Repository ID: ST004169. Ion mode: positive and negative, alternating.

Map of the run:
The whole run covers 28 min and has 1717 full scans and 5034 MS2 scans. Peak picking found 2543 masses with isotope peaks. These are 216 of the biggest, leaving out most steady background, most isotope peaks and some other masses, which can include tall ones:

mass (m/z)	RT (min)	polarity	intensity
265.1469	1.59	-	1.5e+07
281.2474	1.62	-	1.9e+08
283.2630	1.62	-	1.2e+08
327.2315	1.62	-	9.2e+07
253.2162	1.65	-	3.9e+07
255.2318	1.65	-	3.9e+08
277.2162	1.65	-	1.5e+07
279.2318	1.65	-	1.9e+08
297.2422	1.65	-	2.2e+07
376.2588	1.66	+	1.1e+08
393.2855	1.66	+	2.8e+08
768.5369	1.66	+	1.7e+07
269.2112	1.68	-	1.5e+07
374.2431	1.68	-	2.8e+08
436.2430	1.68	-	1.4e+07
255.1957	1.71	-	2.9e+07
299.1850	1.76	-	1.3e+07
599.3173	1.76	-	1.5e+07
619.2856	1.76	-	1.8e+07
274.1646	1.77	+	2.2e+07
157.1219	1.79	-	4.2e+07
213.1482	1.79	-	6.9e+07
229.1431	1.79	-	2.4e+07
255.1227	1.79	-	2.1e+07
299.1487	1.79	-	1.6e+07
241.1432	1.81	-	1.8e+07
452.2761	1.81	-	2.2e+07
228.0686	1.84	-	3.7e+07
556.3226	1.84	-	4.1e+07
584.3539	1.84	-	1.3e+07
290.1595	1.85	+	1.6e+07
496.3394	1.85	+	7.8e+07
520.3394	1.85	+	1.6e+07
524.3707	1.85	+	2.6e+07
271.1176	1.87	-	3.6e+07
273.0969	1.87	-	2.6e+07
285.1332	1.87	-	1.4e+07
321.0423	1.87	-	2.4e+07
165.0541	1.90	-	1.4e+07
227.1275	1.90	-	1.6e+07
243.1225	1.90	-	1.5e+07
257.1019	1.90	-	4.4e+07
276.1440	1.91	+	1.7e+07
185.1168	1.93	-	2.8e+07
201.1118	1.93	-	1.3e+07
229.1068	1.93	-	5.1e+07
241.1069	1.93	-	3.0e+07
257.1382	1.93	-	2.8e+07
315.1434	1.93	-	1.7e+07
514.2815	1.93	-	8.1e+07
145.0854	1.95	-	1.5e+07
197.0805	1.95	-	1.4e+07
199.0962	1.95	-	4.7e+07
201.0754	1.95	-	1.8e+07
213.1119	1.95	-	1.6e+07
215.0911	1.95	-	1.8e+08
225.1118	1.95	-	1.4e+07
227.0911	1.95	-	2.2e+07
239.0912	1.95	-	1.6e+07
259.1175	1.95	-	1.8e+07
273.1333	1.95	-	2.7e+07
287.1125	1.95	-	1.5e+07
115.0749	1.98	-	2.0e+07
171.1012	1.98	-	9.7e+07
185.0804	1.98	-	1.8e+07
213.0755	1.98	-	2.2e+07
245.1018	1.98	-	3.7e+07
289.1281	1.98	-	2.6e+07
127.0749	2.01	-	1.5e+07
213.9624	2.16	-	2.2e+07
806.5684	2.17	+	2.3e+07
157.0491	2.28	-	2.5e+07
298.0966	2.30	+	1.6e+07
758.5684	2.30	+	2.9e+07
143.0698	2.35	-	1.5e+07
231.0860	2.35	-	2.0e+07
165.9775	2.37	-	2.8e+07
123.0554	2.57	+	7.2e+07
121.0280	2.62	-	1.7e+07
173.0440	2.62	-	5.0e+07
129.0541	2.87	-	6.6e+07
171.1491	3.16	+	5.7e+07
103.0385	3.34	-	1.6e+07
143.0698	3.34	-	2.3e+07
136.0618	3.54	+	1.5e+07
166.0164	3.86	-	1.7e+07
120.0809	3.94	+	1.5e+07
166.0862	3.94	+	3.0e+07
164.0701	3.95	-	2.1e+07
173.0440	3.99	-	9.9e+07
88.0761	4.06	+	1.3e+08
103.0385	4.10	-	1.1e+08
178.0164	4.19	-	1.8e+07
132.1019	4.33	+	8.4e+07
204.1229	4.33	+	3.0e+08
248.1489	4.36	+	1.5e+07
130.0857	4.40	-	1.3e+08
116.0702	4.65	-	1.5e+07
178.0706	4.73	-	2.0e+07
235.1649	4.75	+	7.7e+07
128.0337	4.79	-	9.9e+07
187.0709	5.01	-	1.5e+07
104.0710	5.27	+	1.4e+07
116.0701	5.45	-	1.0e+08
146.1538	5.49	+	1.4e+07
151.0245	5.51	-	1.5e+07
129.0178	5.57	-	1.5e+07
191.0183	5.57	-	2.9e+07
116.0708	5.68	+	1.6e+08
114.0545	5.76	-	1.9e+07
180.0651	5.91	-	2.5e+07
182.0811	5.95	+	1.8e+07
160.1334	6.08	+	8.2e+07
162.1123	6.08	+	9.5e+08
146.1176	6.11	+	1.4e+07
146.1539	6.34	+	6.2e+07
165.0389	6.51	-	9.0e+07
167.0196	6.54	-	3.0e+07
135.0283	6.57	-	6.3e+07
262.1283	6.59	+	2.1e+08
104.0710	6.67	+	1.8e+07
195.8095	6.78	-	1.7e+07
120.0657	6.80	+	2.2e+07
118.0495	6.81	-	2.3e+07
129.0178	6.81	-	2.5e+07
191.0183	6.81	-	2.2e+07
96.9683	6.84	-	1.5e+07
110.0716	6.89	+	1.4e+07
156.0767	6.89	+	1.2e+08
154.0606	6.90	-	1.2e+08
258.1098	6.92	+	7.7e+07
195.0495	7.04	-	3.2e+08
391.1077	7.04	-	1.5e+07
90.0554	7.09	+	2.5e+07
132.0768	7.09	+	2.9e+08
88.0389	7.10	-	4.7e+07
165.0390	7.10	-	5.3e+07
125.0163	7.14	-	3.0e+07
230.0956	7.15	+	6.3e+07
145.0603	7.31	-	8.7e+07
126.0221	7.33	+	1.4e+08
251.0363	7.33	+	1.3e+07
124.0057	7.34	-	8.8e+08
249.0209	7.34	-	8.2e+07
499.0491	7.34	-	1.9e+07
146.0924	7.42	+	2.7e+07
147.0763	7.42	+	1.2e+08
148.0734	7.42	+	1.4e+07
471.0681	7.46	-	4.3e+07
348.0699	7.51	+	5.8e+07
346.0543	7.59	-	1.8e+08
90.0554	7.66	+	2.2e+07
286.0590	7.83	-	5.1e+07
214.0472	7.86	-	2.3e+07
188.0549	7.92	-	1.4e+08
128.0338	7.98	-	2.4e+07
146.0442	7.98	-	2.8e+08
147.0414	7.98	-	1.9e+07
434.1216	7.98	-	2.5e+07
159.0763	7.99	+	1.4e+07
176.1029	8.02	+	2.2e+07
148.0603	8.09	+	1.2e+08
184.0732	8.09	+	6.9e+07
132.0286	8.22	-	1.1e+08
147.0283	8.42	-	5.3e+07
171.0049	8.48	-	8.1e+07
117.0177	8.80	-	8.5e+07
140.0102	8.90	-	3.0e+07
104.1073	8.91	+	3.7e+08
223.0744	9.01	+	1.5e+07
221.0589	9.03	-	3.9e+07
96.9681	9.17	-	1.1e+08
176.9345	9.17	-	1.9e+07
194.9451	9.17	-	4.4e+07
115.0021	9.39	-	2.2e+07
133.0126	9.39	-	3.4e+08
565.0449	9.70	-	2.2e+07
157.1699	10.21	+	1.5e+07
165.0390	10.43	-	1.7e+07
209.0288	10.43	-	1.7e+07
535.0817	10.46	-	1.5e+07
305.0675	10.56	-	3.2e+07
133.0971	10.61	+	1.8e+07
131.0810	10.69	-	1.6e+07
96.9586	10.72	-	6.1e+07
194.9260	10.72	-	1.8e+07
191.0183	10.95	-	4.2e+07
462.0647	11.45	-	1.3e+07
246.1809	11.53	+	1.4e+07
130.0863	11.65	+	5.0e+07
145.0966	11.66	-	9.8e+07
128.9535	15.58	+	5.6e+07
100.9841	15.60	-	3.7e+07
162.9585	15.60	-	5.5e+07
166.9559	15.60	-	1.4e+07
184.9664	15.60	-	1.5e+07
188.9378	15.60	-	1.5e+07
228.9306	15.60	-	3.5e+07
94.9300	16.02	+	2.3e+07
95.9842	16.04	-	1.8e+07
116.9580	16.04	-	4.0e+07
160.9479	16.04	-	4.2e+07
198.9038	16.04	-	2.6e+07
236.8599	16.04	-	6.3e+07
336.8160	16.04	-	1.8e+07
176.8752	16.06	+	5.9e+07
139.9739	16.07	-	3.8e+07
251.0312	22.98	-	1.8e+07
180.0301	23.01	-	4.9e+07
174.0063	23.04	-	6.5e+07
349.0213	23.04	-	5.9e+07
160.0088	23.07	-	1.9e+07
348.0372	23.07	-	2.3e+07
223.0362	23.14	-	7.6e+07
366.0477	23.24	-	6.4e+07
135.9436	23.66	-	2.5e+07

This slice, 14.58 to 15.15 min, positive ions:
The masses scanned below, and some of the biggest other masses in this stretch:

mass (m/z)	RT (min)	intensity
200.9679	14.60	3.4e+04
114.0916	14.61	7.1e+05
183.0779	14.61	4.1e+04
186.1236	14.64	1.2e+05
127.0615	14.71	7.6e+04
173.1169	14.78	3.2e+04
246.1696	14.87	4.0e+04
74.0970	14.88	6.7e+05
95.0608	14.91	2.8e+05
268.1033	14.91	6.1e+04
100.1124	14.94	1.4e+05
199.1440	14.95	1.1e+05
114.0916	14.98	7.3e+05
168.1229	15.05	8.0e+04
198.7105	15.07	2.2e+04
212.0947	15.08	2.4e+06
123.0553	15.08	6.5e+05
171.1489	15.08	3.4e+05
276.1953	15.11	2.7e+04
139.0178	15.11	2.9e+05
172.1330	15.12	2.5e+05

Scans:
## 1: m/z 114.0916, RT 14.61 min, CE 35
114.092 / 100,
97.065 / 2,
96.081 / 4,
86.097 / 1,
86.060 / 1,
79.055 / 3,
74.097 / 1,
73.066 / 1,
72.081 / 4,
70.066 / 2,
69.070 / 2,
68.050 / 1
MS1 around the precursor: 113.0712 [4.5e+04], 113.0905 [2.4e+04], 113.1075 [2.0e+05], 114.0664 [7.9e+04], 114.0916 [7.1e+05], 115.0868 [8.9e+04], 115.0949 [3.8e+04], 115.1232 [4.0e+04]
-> The ion is C6H12NO+.
Peaks:
m/z 114.092 C6H12NO+ precursor
m/z 97.065 C6H9O+ (loss of NH3)
m/z 96.081 C6H10N+ (loss of H2O)
m/z 86.097 C5H12N+ (loss of CO)
m/z 86.060 C4H8NO+ (loss of C2H4)
m/z 79.055 C6H7+ (loss of H2O + NH3)
m/z 73.066 C4H9O+ (loss of C2H3N)
m/z 72.081 C4H10N+ (loss of C2H2O)
m/z 70.066 C4H8N+ (loss of C2H4O)
m/z 69.070 C5H9+ (loss of CH3NO)
m/z 68.050 C4H6N+ (loss of C2H6O)

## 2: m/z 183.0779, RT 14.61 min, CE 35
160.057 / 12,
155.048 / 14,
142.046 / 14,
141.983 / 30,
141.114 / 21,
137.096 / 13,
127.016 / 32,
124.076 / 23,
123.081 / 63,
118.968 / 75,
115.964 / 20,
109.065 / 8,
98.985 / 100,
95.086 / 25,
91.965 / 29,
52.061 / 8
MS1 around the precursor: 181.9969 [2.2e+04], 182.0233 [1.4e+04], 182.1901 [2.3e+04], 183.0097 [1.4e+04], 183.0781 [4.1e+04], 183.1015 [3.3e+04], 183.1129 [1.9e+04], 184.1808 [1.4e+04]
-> [M+H]+ of C6H15O4P; a weak lead is Triethyl phosphate, CCOP(=O)(OCC)OCC or something close to it. Some main peaks are unassigned, so the spectrum may be mixed. The spectrum may be mixed.

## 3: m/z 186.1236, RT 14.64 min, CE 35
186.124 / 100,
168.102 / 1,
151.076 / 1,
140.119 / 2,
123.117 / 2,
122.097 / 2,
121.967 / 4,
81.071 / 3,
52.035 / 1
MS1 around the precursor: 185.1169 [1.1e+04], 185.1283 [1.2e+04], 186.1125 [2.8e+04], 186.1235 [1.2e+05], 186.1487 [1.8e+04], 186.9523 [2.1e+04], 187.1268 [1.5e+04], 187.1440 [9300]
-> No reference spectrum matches. No formula scored well. Mass differences fit CH2O2 to 140.119. Small ions: 81.071 C6H9+.

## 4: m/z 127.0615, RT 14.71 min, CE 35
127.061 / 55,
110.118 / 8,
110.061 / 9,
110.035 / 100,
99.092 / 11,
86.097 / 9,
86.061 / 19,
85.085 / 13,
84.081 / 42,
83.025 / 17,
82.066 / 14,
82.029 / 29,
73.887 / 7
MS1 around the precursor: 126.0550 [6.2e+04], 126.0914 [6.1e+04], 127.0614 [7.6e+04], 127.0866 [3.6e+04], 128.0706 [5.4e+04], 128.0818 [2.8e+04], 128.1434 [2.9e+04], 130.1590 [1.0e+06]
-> C4H7N4O+; most likely C4H6N4O as [M+H]+. No structure assigned.
Peaks:
m/z 127.061 C4H7N4O+ precursor
m/z 110.035 C4H4N3O+ (loss of NH3)
m/z 83.025 C3H3N2O+ (loss of CH4N2)
Structure candidates for C4H6N4O [M+H]+, most likely first:
5-Aminoimidazole-4-carboxamide, NC(=O)c1nc[nH]c1N (18%)
not listed (82%)

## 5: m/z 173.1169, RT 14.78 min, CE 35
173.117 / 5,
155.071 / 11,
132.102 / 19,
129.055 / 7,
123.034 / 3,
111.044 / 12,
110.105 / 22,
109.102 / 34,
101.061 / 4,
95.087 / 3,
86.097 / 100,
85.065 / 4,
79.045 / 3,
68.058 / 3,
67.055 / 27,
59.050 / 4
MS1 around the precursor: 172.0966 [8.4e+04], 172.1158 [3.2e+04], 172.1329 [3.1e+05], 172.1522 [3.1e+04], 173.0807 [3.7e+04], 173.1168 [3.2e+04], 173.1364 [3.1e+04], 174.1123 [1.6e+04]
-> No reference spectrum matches. No formula scored well. Mass differences fit CH2O2 + H2O to 109.102. Small ions: 67.055 C5H7+. The spectrum may be mixed.

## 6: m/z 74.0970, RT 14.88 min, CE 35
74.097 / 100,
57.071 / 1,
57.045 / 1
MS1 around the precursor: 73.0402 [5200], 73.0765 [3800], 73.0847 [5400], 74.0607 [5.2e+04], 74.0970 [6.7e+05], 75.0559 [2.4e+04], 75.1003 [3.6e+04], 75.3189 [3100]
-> Tentative composition C4H12N+. Possibly formed in the source.

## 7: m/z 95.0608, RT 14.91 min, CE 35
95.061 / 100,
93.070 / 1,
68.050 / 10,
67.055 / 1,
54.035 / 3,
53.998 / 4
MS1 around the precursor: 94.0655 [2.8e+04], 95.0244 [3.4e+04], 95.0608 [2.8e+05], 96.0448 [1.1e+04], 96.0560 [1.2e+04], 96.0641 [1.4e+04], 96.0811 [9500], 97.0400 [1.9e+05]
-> C5H7N2+; most likely C5H6N2 as [M+H]+. No structure assigned.
Peaks:
m/z 95.061 C5H7N2+ precursor
m/z 68.050 C4H6N+ (loss of HCN)
m/z 54.035 C3H4N+ (loss of C2H3N)
Structure candidates for C5H6N2 [M+H]+, most likely first:
Glutaronitrile, N#CCCCC#N (15%)
2-methylpyrazine, Cc1cnccn1 (7%)
not listed (78%)

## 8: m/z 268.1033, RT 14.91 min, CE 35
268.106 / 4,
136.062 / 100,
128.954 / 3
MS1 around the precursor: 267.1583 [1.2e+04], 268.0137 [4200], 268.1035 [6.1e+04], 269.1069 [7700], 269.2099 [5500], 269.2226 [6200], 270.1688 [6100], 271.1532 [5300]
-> Tentative composition C10H14N5O4+.
Peaks:
m/z 268.106 C10H14N5O4+ precursor
m/z 136.062 C5H6N5+
Structure candidates for C10H13N5O4 [M+H]+, most likely first:
2-(6-aminopurin-9-yl)-5-methoxyoxolane-3,4-diol, COC1OC(n2cnc3c(N)ncnc32)C(O)C1O (7%)
Adenosine, Nc1ncnc2c1ncn2C1OC(CO)C(O)C1O (5%)
2-(hydroxymethyl)-5-(2-imino-1H-purin-9-yl)oxolane-3,4-diol, N=c1nc2c(c[nH]1)ncn2C1OC(CO)C(O)C1O (3%)
not listed (85%)

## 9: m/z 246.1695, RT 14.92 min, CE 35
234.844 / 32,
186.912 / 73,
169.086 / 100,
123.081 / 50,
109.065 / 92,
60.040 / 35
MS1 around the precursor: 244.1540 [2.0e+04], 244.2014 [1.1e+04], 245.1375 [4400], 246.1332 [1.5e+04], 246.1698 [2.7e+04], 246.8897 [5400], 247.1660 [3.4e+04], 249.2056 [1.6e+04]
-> Tentative composition C12H24NO4+.
Peaks:
m/z 169.086 C9H13O3+
m/z 123.081 C8H11O+
m/z 109.065 C7H9O+

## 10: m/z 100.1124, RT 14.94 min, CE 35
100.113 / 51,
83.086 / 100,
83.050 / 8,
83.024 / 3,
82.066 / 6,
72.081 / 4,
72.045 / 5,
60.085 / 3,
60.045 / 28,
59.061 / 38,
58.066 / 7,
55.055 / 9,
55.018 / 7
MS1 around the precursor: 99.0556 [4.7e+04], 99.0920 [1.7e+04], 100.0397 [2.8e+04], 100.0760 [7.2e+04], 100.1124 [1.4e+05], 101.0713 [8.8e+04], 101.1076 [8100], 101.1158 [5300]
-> The ion is C6H14N+. Likely class: Organonitrogen compounds.
Peaks:
m/z 100.113 C6H14N+ precursor
m/z 83.086 C6H11+ (loss of NH3)
m/z 72.081 C4H10N+ (loss of C2H4)
m/z 58.066 C3H8N+ (loss of C3H6)
m/z 55.055 C4H7+ (loss of C2H7N)

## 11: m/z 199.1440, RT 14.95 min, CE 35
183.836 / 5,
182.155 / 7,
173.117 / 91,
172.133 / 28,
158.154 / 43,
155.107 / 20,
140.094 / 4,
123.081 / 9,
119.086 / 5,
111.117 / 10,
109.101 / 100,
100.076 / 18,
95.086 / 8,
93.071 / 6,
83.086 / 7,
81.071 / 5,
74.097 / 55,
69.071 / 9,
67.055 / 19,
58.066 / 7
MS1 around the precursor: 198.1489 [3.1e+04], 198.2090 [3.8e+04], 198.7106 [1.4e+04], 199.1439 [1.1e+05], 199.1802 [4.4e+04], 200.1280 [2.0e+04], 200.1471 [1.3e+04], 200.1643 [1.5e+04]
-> The ion is C10H19N2O2+.
Peaks:
m/z 172.133 C9H18NO2+ (loss of HCN)
m/z 155.107 C9H15O2+ (loss of CH4N2)
m/z 123.081 C8H11O+ (loss of C2H8N2O)
m/z 119.086 C9H11+
m/z 111.117 C8H15+ (loss of C2H4N2O2)
m/z 109.101 C8H13+ (loss of C2H6N2O2)
m/z 100.076 C5H10NO+ (loss of C5H9NO)
m/z 95.086 C7H11+
m/z 93.071 C7H9+
m/z 83.086 C6H11+
m/z 81.071 C6H9+
m/z 74.097 C4H12N+
m/z 69.071 C5H9+
m/z 67.055 C5H7+
m/z 58.066 C3H8N+

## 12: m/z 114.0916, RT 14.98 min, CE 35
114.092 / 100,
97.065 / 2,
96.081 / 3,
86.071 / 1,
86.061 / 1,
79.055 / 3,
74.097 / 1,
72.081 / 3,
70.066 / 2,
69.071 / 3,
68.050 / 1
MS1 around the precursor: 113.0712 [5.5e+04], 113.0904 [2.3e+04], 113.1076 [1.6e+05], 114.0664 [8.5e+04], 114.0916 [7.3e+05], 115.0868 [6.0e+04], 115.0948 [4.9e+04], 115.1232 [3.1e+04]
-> The ion is C6H12NO+.
Peaks:
m/z 114.092 C6H12NO+ precursor
m/z 97.065 C6H9O+ (loss of NH3)
m/z 96.081 C6H10N+ (loss of H2O)
m/z 86.061 C4H8NO+ (loss of C2H4)
m/z 79.055 C6H7+ (loss of H2O + NH3)
m/z 72.081 C4H10N+ (loss of C2H2O)
m/z 70.066 C4H8N+ (loss of C2H4O)
m/z 69.071 C5H9+ (loss of CH3NO)
m/z 68.050 C4H6N+ (loss of C2H6O)

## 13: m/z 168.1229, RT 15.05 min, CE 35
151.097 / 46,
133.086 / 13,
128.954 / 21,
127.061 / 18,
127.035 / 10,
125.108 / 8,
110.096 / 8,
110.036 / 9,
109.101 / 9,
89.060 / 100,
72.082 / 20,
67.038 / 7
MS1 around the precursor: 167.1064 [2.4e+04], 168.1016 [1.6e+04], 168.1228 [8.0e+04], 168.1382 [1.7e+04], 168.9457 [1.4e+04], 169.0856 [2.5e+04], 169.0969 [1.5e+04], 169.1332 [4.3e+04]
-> Tentative composition C6H18NO4+. The call may need more than this one scan.
Peaks:
m/z 151.097 C6H15O4+ (loss of NH3)
m/z 133.086 C6H13O3+ (loss of H2O + NH3)
m/z 89.060 C4H9O2+
Structure candidates for C6H14O4 [M+NH4]+, most likely first:
Triethylene glycol, OCCOCCOCCO (50%)
not listed (50%)

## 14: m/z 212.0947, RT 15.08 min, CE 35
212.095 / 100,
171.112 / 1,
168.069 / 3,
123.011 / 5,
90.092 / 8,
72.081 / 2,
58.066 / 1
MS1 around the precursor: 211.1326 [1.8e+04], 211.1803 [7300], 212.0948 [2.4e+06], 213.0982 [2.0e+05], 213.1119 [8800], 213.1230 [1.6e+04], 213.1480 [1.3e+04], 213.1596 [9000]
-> The ion is C7H18NO4S+. Likely class: Organic sulfonic acids and derivatives.
Peaks:
m/z 212.095 C7H18NO4S+ precursor
m/z 168.069 C5H14NO3S+ (loss of C2H4O)
m/z 123.011 C3H7O3S+ (loss of C4H11NO)
m/z 90.092 C4H12NO+
m/z 72.081 C4H10N+
m/z 58.066 C3H8N+

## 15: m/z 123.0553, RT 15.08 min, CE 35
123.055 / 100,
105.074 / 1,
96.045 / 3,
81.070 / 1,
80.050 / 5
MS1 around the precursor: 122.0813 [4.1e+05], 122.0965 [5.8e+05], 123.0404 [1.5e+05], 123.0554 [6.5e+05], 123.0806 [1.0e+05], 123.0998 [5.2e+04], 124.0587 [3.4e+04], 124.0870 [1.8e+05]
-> [M+H]+ of C6H6N2O; a weak lead is Nicotinamide, NC(=O)c1cccnc1 or something close to it. Likely class: Pyridines and derivatives.
Peaks:
m/z 123.055 C6H7N2O+ precursor
m/z 96.045 C5H6NO+ (loss of HCN)
m/z 80.050 C5H6N+ (loss of HNCO)
Structure candidates for C6H6N2O [M+H]+, most likely first:
Nicotinamide, NC(=O)c1cccnc1 (45%)
Isonicotinamide, NC(=O)c1ccncc1 (5%)
not listed (50%)

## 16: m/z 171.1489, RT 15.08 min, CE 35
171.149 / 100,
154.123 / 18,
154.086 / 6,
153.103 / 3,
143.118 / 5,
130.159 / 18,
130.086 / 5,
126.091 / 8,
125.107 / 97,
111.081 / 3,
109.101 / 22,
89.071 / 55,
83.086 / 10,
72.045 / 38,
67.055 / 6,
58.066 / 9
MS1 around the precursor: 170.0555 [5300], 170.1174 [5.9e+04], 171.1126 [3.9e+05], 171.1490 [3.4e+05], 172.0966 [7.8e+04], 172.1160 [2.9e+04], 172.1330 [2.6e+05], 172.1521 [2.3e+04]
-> C9H19N2O+; most likely C9H18N2O as [M+H]+. No structure assigned. The spectrum may be mixed.
Peaks:
m/z 171.149 C9H19N2O+ precursor
m/z 154.123 C9H16NO+ (loss of NH3)
m/z 143.118 C7H15N2O+ (loss of C2H4)
m/z 126.091 C7H12NO+ (loss of C2H7N)
m/z 125.107 C7H13N2+ (loss of C2H6O)
m/z 109.101 C8H13+ (loss of CH6N2O)
m/z 89.071 C3H9N2O+ (loss of C6H10)
m/z 83.086 C6H11+ (loss of C3H8N2O)
m/z 72.045 C3H6NO+ (loss of C6H13N)
m/z 67.055 C5H7+
m/z 58.066 C3H8N+

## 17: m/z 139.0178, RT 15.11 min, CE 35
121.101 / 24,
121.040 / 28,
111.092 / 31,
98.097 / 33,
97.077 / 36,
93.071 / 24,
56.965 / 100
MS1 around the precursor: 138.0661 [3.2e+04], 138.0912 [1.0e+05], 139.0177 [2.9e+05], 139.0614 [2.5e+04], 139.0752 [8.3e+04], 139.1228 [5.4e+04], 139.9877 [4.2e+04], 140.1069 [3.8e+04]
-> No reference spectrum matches. No formula scored well.

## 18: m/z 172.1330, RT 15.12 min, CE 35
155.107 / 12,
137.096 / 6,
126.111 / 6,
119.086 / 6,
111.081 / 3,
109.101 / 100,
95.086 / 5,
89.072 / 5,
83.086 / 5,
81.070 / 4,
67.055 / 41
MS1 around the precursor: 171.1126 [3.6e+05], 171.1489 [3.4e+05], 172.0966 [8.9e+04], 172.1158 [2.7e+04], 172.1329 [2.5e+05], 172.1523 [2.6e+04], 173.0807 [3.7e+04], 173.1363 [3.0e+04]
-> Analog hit: FA 9:2 | [M+H]+ | delta +17.0265 | +H3N. That gives C9H18NO2+. Treat the relationship as a lead only.
Peaks:
m/z 155.107 C9H15O2+ (loss of NH3)
m/z 137.096 C9H13O+ (loss of H2O + NH3)
m/z 119.086 C9H11+ (loss of 2 H2O + NH3)
m/z 111.081 C7H11O+ (loss of C2H7NO)
m/z 109.101 C8H13+ (loss of CH5NO2)
m/z 95.086 C7H11+ (loss of C2H7NO2)
m/z 83.086 C6H11+ (loss of C3H7NO2)
m/z 81.070 C6H9+ (loss of C3H9NO2)
m/z 67.055 C5H7+

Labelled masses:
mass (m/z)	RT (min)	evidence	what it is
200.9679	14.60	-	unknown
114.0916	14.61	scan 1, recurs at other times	C6H12NO+ (perhaps background, or a peak's tail)
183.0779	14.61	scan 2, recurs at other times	tentatively Triethyl phosphate or an isomer, C6H15O4P [M+H]+ (the spectrum may be mixed), usually a lab contaminant (perhaps background, or a peak's tail)
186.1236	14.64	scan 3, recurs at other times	unknown (perhaps background, or a peak's tail)
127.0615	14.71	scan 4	probably C4H6N4O [M+H]+
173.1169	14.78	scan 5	unknown
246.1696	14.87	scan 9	tentatively C12H24NO4+
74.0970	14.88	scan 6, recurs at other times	tentatively C4H12N+ (perhaps background, or a peak's tail)
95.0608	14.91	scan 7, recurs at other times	probably C5H6N2 [M+H]+ (perhaps background, or a peak's tail)
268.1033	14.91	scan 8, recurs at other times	tentatively C10H14N5O4+ (perhaps background, or a peak's tail)
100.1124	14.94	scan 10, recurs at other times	C6H14N+ (perhaps background, or a peak's tail)
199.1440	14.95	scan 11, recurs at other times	C10H19N2O2+ (perhaps background, or a peak's tail)
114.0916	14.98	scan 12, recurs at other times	C6H12NO+ (perhaps background, or a peak's tail)
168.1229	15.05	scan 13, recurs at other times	tentatively C6H18NO4+ (perhaps background, or a peak's tail)
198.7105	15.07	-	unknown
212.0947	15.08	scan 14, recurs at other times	C7H18NO4S+ (perhaps background, or a peak's tail)
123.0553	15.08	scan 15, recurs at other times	tentatively Nicotinamide or an isomer, C6H6N2O [M+H]+ (perhaps background, or a peak's tail)
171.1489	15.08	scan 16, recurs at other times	probably C9H18N2O [M+H]+ (the spectrum may be mixed) (perhaps background, or a peak's tail)
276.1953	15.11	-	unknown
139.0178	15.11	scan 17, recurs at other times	unknown (perhaps background, or a peak's tail)
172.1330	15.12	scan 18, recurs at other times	C9H18NO2+ (perhaps background, or a peak's tail)